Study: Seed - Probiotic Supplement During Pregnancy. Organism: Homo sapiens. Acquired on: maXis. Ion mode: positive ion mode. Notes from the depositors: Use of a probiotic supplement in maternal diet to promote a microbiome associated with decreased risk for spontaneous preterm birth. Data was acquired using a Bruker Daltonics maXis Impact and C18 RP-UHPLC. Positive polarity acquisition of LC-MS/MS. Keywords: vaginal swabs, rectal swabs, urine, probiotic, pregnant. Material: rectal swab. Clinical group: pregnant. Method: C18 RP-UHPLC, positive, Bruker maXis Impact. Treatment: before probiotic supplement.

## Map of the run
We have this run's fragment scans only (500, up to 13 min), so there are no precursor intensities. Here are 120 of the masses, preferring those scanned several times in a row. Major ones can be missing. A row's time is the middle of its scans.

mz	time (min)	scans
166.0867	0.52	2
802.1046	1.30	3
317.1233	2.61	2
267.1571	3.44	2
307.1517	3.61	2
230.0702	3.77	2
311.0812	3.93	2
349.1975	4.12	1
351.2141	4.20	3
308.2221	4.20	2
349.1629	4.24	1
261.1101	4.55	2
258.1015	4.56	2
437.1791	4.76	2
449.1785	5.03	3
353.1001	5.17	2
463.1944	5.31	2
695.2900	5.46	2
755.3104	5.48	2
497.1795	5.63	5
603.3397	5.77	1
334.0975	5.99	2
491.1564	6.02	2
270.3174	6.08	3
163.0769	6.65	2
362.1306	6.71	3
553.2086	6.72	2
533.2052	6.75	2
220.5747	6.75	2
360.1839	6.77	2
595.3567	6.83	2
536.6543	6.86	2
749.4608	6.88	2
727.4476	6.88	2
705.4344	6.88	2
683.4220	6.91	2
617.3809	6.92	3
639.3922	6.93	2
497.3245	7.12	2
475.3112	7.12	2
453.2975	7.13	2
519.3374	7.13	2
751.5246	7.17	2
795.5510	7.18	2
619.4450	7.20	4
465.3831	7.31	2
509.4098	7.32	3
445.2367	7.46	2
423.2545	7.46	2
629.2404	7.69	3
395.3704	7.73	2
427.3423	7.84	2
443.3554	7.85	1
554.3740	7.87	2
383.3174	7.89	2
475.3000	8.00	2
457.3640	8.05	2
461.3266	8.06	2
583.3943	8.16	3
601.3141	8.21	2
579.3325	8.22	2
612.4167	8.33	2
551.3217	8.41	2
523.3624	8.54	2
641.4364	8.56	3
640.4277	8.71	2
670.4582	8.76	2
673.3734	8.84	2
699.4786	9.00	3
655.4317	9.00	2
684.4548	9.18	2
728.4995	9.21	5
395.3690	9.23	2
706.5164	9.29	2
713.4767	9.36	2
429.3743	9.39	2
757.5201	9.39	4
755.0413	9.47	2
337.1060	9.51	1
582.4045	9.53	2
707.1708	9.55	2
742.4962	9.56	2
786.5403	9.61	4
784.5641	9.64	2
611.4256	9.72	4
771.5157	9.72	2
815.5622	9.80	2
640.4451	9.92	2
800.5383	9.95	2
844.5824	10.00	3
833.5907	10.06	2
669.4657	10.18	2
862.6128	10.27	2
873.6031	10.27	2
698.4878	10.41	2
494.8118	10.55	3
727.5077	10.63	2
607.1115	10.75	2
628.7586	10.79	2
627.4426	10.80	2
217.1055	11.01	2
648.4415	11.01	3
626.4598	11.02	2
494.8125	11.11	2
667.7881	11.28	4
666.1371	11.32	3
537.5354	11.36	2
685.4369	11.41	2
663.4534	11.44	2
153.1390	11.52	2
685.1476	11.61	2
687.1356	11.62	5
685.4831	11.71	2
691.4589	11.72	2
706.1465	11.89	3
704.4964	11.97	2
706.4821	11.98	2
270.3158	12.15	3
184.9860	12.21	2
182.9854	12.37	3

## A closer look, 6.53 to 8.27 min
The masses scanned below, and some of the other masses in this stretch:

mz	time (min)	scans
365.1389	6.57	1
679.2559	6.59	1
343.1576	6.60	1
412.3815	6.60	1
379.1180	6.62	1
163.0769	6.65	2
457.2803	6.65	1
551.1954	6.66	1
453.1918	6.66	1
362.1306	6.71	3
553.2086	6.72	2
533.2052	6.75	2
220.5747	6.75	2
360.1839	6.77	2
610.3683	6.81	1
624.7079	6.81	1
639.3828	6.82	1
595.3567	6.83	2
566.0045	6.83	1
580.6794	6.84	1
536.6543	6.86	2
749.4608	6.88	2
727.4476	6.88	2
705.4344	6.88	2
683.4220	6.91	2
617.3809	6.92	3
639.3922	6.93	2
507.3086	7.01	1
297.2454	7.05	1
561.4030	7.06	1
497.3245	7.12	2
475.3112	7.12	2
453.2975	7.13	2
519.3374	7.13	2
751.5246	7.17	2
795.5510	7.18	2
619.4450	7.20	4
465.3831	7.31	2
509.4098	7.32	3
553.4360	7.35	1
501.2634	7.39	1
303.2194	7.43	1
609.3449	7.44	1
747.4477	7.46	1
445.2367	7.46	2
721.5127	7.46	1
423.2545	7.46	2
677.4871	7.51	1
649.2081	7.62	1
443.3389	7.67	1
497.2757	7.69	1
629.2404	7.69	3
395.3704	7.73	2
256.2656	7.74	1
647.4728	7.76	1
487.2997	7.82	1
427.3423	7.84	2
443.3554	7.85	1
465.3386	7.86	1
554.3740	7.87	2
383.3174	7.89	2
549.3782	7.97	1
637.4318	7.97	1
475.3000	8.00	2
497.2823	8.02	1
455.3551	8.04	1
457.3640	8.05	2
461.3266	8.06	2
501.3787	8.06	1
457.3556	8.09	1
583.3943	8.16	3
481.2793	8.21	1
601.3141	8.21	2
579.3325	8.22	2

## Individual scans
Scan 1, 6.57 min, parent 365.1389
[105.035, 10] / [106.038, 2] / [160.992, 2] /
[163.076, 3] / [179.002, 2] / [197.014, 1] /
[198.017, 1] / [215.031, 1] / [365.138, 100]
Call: Tentatively Di(propylene glycol) dibenzoate, CC(COCC(C)OC(=O)c1ccccc1)OC(=O)c1ccccc1 (C20H22O5, [M+Na]+). Confidence 0.53. Likely class: Benzene and substituted derivatives.
Assigned peaks:
- 105.035 C7H5O+
- 163.076 C10H11O2+
- 215.031 C10H8NaO4+ loss of C10H14O
- 365.138 precursor
Ranked candidates for C20H22O5 [M+Na]+:
- Di(propylene glycol) dibenzoate, CC(COCC(C)OC(=O)c1ccccc1)OC(=O)c1ccccc1, p=0.53
- 2-(2-benzoyloxypropoxy)propyl benzoate, CC(COC(=O)c1ccccc1)OCC(C)OC(=O)c1ccccc1, p=0.16
- 2-(1-benzoyloxypropan-2-yloxy)propyl benzoate, CC(COC(=O)c1ccccc1)OC(C)COC(=O)c1ccccc1, p=0.07
- not listed, p=0.24

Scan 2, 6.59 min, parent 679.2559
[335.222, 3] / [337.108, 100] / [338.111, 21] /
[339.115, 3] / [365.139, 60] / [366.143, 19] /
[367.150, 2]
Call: Formula candidates: C40H39O10+ 0.16. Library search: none.

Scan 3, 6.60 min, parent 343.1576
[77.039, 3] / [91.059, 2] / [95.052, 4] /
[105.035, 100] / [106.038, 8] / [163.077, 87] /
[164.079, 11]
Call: Comes out with scan 1, and together they fit one molecule, C20H22O5, as [M+Na]+ there and [M+H]+ here. Tentatively Di(propylene glycol) dibenzoate, CC(COCC(C)OC(=O)c1ccccc1)OC(=O)c1ccccc1 (C20H22O5, [M+H]+). Confidence 0.61. Likely class: Benzene and substituted derivatives.
Assigned peaks:
- 105.035 C7H5O+
- 163.077 C10H11O2+ loss of C10H12O3
Ranked candidates for C20H22O5 [M+H]+:
- Di(propylene glycol) dibenzoate, CC(COCC(C)OC(=O)c1ccccc1)OC(=O)c1ccccc1, p=0.61
- 2-(2-benzoyloxypropoxy)propyl benzoate, CC(COC(=O)c1ccccc1)OCC(C)OC(=O)c1ccccc1, p=0.11
- 3-(3-benzoyloxypropoxy)propyl benzoate, O=C(OCCCOCCCOC(=O)c1ccccc1)c1ccccc1, p=0.10
- 2-(1-benzoyloxypropan-2-yloxy)propyl benzoate, CC(COC(=O)c1ccccc1)OC(C)COC(=O)c1ccccc1, p=0.09
- not listed, p=0.09

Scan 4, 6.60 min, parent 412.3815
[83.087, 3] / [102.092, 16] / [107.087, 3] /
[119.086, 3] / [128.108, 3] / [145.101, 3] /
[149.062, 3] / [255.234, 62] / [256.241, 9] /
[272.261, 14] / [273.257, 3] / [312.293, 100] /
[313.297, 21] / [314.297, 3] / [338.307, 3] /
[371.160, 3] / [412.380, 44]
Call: C25H50NO3+; most likely C25H49NO3 as [M+H]+. No structure assigned. A better scan would help confirm this. Confidence 0.71.
Assigned peaks:
- 102.092 C5H12NO+
- 255.234 C16H31O2+ loss of C9H19NO
- 272.261 C16H34NO2+ loss of C9H16O
- 312.293 C19H38NO2+ loss of C6H12O
- 412.380 precursor
Ranked candidates for C25H49NO3 [M+H]+:
- CCCCCCCCCCCCCC(=O)OCCN1C(C)(C)CC(O)CC1(C)C (in silico), p=0.13
- not listed, p=0.87

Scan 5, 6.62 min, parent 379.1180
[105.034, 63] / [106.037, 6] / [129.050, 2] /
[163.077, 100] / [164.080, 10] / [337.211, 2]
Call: C20H20NaO6+; most likely C20H20O6 as [M+Na]+. No structure assigned. Confidence 0.81. Likely class: Benzene and substituted derivatives.
Assigned peaks:
- 105.034 C7H5O+
- 163.077 C10H11O2+
Ranked candidates for C20H20O6 [M+Na]+:
- CC(COC(=O)C(C)OC(=O)c1ccccc1)OC(=O)c1ccccc1 (in silico), p=0.06
- CC(COC(=O)c1ccccc1)OC(=O)C(C)OC(=O)c1ccccc1 (in silico), p=0.04
- not listed, p=0.90

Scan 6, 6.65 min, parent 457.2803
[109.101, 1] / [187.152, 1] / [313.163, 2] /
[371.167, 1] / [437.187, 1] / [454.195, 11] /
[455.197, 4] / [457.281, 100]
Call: Tentative composition C22H42NaO8+.

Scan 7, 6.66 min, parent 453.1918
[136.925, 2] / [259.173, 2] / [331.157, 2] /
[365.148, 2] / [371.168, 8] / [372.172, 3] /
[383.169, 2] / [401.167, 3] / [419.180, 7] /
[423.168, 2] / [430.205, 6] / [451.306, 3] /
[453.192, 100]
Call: Tentative composition C24H30NaO7+. A better scan would help confirm this.

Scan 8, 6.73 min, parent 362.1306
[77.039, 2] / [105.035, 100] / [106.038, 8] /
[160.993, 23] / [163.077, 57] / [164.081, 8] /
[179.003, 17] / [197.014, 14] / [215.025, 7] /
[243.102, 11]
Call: Formula: undetermined. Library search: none.

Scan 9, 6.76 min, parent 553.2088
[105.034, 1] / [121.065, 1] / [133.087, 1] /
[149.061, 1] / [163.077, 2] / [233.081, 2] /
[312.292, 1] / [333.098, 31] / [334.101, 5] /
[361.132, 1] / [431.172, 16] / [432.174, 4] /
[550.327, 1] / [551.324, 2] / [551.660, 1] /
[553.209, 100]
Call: Tentative composition C28H34NaO10+. A better scan would help confirm this. Confidence 0.70.
Assigned peaks:
- 149.061 C9H9O2+
- 163.077 C10H11O2+
- 553.209 precursor
Ranked candidates for C28H34O10 [M+Na]+:
- bis[2-(2-benzoyloxyethoxy)ethyl] hexanedioate, O=C(CCCCC(=O)OCCOCCOC(=O)c1ccccc1)OCCOCCOC(=O)c1ccccc1, p=0.34
- not listed, p=0.66

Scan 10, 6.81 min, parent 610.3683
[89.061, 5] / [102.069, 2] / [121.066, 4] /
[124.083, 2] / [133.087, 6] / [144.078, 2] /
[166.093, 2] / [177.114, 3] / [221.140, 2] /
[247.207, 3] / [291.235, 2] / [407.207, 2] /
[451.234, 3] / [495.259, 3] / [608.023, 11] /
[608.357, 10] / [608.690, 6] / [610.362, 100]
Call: By mass alone: 89.061 C4H9O2+. Often a marker: 89.061 (polyethylene glycol unit); isomers are possible. Formula: undetermined. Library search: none.

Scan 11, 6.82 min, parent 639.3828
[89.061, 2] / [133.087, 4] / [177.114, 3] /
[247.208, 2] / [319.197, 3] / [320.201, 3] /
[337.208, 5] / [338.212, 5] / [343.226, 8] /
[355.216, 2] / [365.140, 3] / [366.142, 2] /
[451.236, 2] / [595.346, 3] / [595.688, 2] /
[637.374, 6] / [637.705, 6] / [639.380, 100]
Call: By mass alone: 89.061 C4H9O2+. Often a marker: 89.061 (polyethylene glycol unit); isomers are possible. Formula: undetermined. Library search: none.

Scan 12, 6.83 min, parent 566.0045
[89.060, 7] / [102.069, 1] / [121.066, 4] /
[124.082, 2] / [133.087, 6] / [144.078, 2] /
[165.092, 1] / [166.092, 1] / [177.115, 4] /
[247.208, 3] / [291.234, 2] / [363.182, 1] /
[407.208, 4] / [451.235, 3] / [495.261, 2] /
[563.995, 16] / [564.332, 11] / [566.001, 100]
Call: By mass alone: 89.060 C4H9O2+. Often a marker: 89.060 (polyethylene glycol unit); isomers are possible. Formula: undetermined. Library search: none.

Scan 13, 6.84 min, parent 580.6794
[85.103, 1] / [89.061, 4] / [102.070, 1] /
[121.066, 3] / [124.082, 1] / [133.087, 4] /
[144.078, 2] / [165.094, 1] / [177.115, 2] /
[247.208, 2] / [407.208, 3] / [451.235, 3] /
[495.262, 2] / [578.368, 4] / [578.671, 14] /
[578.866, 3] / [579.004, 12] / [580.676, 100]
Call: By mass alone: 89.061 C4H9O2+, 85.103 C6H13+. Often a marker: 89.061 (polyethylene glycol unit); isomers are possible. Formula: undetermined. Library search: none.

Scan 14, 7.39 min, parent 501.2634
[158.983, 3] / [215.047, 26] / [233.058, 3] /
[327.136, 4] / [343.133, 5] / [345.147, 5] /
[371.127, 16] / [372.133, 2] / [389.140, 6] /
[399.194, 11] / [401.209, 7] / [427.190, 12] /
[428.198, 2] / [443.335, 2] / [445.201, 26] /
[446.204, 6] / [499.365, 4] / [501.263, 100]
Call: Precursor loses C4H8 to 445.201. Formula candidates: C28H38KN4O2+ 0.63. Top candidate: [M+K]+ of C28H38N4O2. Under C28H38KN4O2+: fragment formulas: 445.201 C24H30KN4O2+, 428.198 C26H31KNO2+, 427.190 C24H28KN4O+, 401.209 C23H30KN4+, 399.194 C23H28KN4+, 389.140 C20H22KN4O2+, 372.133 C22H23KNO2+, 371.127 C20H20KN4O+, 345.147 C19H22KN4+, 343.133 C19H20KN4+, 233.058 C16H9O2+, 215.047 C11H12KO2+. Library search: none.

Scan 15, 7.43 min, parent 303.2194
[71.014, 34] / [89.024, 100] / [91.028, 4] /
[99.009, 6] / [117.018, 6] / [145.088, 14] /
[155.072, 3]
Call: C16H31O5+; most likely C16H30O5 as [M+H]+. No structure assigned. A better scan would help confirm this. Confidence 0.72.
Assigned peaks:
- 71.014 C3H3O2+
- 89.024 C3H5O3+
- 99.009 C4H3O3+
- 117.018 C4H5O4+ loss of C12H26O
- 145.088 C7H13O3+ loss of C9H18O2
Ranked candidates for C16H30O5 [M+H]+:
- dibutyl 2-butoxybutanedioate, CCCCOC(=O)CC(OCCCC)C(=O)OCCCC, p=0.42
- bis(2-methylpropyl) 2-(2-methylpropoxy)butanedioate, CC(C)COC(=O)CC(OCC(C)C)C(=O)OCC(C)C, p=0.07
- not listed, p=0.51

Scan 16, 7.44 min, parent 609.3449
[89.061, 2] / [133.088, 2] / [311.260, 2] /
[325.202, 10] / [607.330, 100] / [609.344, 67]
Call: Tentative composition C34H50NaO8+.

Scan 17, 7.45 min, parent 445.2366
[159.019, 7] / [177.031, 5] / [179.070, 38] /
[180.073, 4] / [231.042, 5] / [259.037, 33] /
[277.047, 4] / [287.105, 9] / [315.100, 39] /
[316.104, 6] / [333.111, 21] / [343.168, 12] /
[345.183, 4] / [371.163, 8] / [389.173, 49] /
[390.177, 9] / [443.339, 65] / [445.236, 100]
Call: Tentative composition C20H39NaO7P+. A better scan would help confirm this. Confidence 0.67.
Assigned peaks:
- 259.037 C8H13NaO6P+ loss of C12H26O
- 277.047 C8H15NaO7P+ loss of C12H24
- 287.105 C11H21NaO5P+ loss of C9H18O2
- 315.100 C12H21NaO6P+ loss of C8H18O
- 333.111 C12H23NaO7P+ loss of C8H16
- 371.163 C16H29NaO6P+ loss of C4H10O
- 389.173 C16H31NaO7P+ loss of C4H8
- 445.236 precursor
Ranked candidates for C20H39O7P [M+Na]+:
- dibutyl 2-dibutoxyphosphorylbutanedioate, CCCCOC(=O)CC(C(=O)OCCCC)P(=O)(OCCCC)OCCCC, p=0.41
- not listed, p=0.59

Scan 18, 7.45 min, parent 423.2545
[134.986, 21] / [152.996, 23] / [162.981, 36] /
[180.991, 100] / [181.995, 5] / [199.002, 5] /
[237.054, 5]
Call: Tentatively dibutyl 2-dibutoxyphosphorylbutanedioate, CCCCOC(=O)CC(C(=O)OCCCC)P(=O)(OCCCC)OCCCC (C20H39O7P, [M+H]+). Confidence 0.64. Likely class: Organic phosphonic acids and derivatives.
Assigned peaks:
- 134.986 C3H4O4P+
- 152.996 C3H6O5P+
- 162.981 C4H4O5P+
- 180.991 C4H6O6P+
- 237.054 C8H14O6P+ loss of C12H26O
Ranked candidates for C20H39O7P [M+H]+:
- dibutyl 2-dibutoxyphosphorylbutanedioate, CCCCOC(=O)CC(C(=O)OCCCC)P(=O)(OCCCC)OCCCC, p=0.64
- not listed, p=0.36

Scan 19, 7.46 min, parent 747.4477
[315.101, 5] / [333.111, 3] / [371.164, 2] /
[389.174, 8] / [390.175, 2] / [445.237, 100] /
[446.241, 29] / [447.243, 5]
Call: Formula candidates: C45H63O9+ 0.23. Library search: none.

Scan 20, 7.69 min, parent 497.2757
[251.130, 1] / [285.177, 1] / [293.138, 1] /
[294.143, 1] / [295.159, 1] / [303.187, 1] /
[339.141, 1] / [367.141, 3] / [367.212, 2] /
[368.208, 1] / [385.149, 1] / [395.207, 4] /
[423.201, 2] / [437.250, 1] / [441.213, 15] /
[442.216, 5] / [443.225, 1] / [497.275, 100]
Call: Tentatively bis(2,4-ditert-butylphenyl) hydrogen phosphate, CC(C)(C)c1ccc(OP(=O)(O)Oc2ccc(C(C)(C)C)cc2C(C)(C)C)c(C(C)(C)C)c1 (C28H43O4P, [M+Na]+). Confidence 0.51. Likely class: Organic phosphoric acids and derivatives. Another ion of the same compound would help confirm this.
Assigned peaks:
- 367.141 C20H25NaO3P+ loss of C8H18O
- 441.213 C24H35NaO4P+ loss of C4H8
- 497.275 precursor

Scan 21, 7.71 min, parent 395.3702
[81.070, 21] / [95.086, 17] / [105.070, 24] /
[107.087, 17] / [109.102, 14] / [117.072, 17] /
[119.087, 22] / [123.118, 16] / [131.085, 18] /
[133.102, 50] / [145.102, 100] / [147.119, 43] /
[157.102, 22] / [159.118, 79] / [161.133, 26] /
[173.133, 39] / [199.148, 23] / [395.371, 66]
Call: C29H47+; most likely C29H50O2 as [M+H-2H2O]+. No structure assigned. Confidence 0.90. Likely class: Steroids and steroid derivatives.
Assigned peaks:
- 81.070 C6H9+
- 95.086 C7H11+
- 105.070 C8H9+
- 107.087 C8H11+
- 109.102 C8H13+
- 117.072 C9H9+
- 119.087 C9H11+
- 123.118 C9H15+
- 131.085 C10H11+
- 133.102 C10H13+
- 145.102 C11H13+
- 147.119 C11H15+
- 157.102 C12H13+
- 159.118 C12H15+
- 161.133 C12H17+
- 173.133 C13H17+
- 199.148 C15H19+ loss of C14H28
- 395.371 precursor

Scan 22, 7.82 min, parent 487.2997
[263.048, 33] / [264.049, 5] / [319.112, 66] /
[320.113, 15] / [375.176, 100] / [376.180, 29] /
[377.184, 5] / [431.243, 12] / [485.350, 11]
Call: Tentatively CC(C)(C)c1cc2c(c(C(C)(C)C)c1)OP(=O)(O)Oc1c(cc(C(C)(C)C)cc1C(C)(C)C)C2 (C29H43O4P, [M+H]+). Confidence 0.58. Likely class: Organic phosphoric acids and derivatives.
Assigned peaks:
- 319.112 C17H20O4P+ loss of C12H24
- 375.176 C21H28O4P+ loss of C8H16
Ranked candidates for C29H43O4P [M+H]+:
- CC(C)(C)c1cc2c(c(C(C)(C)C)c1)OP(=O)(O)Oc1c(cc(C(C)(C)C)cc1C(C)(C)C)C2, p=0.58
- not listed, p=0.42

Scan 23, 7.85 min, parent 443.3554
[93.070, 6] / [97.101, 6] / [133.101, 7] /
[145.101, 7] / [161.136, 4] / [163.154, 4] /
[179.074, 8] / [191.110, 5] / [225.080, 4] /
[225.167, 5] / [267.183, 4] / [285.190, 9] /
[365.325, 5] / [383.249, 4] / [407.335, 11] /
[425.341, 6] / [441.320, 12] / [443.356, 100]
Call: Composition C29H47O3+; not identified further. A better scan would help confirm this.

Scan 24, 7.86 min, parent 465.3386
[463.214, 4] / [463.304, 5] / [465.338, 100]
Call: Tentative composition C29H46NaO3+. Another ion of the same compound would help confirm this.

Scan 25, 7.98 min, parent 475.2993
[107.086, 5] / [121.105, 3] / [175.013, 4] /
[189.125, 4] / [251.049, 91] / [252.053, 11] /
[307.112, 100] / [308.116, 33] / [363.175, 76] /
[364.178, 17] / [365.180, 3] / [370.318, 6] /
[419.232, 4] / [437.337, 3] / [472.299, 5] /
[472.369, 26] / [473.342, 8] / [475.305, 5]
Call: C28H44O4P+; most likely C28H43O4P as [M+H]+. No structure assigned.

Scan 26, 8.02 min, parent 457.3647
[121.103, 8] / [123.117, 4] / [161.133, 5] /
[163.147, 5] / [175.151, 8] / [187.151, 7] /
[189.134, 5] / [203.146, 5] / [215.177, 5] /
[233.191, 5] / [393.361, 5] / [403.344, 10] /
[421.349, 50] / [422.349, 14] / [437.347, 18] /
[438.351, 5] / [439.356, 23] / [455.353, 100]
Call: Tentative composition C30H49O3+. A better scan would help confirm this.

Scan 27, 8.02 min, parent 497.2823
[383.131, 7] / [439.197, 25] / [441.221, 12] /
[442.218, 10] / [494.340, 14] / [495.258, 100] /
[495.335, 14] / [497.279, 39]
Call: Comes out with scan 25, and together they fit one molecule, C28H43O4P, as [M+H]+ there and [M+Na]+ here. So this ion is probably C28H43NaO4P+.

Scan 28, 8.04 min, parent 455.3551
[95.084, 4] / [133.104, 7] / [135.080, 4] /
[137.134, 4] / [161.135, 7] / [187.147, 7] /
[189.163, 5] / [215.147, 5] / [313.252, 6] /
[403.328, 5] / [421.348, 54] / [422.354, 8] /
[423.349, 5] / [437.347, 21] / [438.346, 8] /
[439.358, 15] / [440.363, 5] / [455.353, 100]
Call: Tentative composition C30H47O3+. A better scan would help confirm this.

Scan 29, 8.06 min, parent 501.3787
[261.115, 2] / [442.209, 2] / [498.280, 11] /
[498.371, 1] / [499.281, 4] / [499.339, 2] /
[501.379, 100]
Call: Tentative composition C28H53O7+. Another ion of the same compound would help confirm this.

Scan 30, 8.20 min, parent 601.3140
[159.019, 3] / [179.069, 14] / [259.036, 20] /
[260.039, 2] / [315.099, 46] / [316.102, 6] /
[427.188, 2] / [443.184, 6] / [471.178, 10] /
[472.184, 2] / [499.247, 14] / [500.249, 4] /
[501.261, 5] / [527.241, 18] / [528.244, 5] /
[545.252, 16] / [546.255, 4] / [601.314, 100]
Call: C28H51NaO10P+; most likely C28H51O10P as [M+Na]+. No structure assigned. A better scan would help confirm this. Confidence 0.78.
Assigned peaks:
- 427.188 C19H33NaO7P+ loss of C9H18O3
- 443.184 C19H33NaO8P+ loss of C9H18O2
- 471.178 C20H33NaO9P+ loss of C8H18O
- 527.241 C24H41NaO9P+ loss of C4H10O
- 545.252 C24H43NaO10P+ loss of C4H8
- 601.314 precursor

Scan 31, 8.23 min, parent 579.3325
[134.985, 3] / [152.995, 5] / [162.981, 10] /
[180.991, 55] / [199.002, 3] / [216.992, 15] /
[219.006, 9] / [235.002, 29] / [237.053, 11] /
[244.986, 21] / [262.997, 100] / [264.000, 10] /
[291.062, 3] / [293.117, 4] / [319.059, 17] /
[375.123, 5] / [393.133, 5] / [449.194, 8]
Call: Elutes with scan 30, and the two masses fit one molecule, C28H51O10P, as [M+Na]+ there and [M+H]+ here. The ion is then C28H52O10P+.
Assigned peaks:
- 152.995 C3H6O5P+
- 162.981 C4H4O5P+
- 180.991 C4H6O6P+
- 216.992 C7H6O6P+
- 244.986 C8H6O7P+
- 393.133 C16H26O9P+ loss of C12H26O
- 449.194 C20H34O9P+ loss of C8H18O
Ranked candidates for C28H51O10P [M+H]+:
- CCCCOC(=O)CC(C(=O)OCCCC)P(=O)(OCCCC)C(CC(=O)OCCCC)C(=O)OCCCC (in silico), p=0.13
- not listed, p=0.87

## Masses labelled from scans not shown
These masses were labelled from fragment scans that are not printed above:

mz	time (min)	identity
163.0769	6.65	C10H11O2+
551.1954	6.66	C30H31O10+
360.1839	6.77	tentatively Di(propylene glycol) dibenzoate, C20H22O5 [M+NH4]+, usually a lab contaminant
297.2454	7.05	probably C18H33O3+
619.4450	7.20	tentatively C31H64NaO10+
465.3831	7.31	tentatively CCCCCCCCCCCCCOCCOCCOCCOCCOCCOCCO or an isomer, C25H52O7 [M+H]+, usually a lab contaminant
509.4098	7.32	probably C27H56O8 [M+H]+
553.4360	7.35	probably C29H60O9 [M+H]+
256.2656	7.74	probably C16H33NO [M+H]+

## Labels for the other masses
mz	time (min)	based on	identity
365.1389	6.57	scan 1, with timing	probably [M+Na]+ of the molecule that gives 343.1576 (tentatively Di(propylene glycol) dibenzoate), usually a lab contaminant
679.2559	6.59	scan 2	not assigned
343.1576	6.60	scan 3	tentatively Di(propylene glycol) dibenzoate, C20H22O5 [M+H]+, usually a lab contaminant
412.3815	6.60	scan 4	probably C25H49NO3 [M+H]+
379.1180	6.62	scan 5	probably C20H20O6 [M+Na]+
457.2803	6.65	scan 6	tentatively C22H42NaO8+
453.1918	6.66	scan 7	tentatively C24H30NaO7+
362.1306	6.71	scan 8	not assigned
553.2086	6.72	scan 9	tentatively C28H34NaO10+
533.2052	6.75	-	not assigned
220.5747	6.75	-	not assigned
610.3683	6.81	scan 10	not assigned
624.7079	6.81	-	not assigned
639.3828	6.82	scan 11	not assigned
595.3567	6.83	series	probably an ethoxylated polymer, one of a series 44.026 Da apart in neutral mass
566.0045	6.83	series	probably an ethoxylated polymer, one of a series 44.026 Da apart in neutral mass
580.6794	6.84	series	probably an ethoxylated polymer, one of a series 44.026 Da apart in neutral mass
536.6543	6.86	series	probably an ethoxylated polymer, one of a series 44.026 Da apart in neutral mass
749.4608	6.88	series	probably an ethoxylated polymer, one of a series 44.026 Da apart in neutral mass
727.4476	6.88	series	probably an ethoxylated polymer, one of a series 44.026 Da apart in neutral mass
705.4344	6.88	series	probably an ethoxylated polymer, one of a series 44.026 Da apart in neutral mass
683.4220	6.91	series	probably an ethoxylated polymer, one of a series 44.026 Da apart in neutral mass
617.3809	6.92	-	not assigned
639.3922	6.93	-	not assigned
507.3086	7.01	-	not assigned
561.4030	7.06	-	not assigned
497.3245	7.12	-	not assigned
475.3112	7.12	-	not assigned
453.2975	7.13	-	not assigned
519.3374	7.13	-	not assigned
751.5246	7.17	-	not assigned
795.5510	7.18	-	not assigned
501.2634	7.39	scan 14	not assigned
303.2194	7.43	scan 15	probably C16H30O5 [M+H]+
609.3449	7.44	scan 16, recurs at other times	tentatively C34H50NaO8+ (perhaps background, or a peak's tail)
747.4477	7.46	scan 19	not assigned
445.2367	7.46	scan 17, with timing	probably [M+Na]+ of the molecule that gives 423.2545 (tentatively dibutyl 2-dibutoxyphosphorylbutanedioate), usually a lab contaminant
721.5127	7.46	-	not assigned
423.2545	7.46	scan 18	tentatively dibutyl 2-dibutoxyphosphorylbutanedioate, C20H39O7P [M+H]+, usually a lab contaminant
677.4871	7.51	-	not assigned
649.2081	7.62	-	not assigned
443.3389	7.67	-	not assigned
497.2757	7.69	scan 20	tentatively bis(2,4-ditert-butylphenyl) hydrogen phosphate, C28H43O4P [M+Na]+, usually a lab contaminant
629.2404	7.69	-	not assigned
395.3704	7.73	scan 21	probably C29H50O2 [M+H-2H2O]+
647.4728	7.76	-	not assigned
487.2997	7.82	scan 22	tentatively CC(C)(C)c1cc2c(c(C(C)(C)C)c1)OP(=O)(O)Oc1c(cc(C(C)(C)C)cc1C(C)(C)C)C2, C29H43O4P [M+H]+, usually a lab contaminant
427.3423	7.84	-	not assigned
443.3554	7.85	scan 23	probably C29H47O3+
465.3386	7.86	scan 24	tentatively C29H46NaO3+
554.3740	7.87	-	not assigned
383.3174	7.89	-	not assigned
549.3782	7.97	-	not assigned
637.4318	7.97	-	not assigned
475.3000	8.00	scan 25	probably C28H43O4P [M+H]+
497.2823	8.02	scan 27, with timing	probably [M+Na]+ of the molecule that gives 475.3000 (C28H43O4P)
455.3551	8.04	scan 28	tentatively C30H47O3+
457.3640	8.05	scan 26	tentatively C30H49O3+
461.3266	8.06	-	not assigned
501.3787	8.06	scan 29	tentatively C28H53O7+
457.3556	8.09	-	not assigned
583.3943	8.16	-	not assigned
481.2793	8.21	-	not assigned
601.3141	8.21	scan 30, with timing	probably [M+Na]+ of the molecule that gives 579.3325 (C28H51O10P)
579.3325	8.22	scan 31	probably C28H51O10P [M+H]+

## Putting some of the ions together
- At 6.60 min, 2 masses probably come from one molecule, tentatively Di(propylene glycol) dibenzoate (C20H22O5), usually a lab contaminant: 343.1576 [M+H]+ and 365.1389 [M+Na]+.
- At 7.46 min, 2 masses probably come from one molecule, tentatively dibutyl 2-dibutoxyphosphorylbutanedioate (C20H39O7P), usually a lab contaminant: 423.2545 [M+H]+ and 445.2367 [M+Na]+.
- At 8.00 min, 2 masses probably come from one molecule, C28H43O4P: 475.3000 [M+H]+ and 497.2823 [M+Na]+.
- At 8.22 min, 2 masses probably come from one molecule, C28H51O10P: 579.3325 [M+H]+ and 601.3141 [M+Na]+.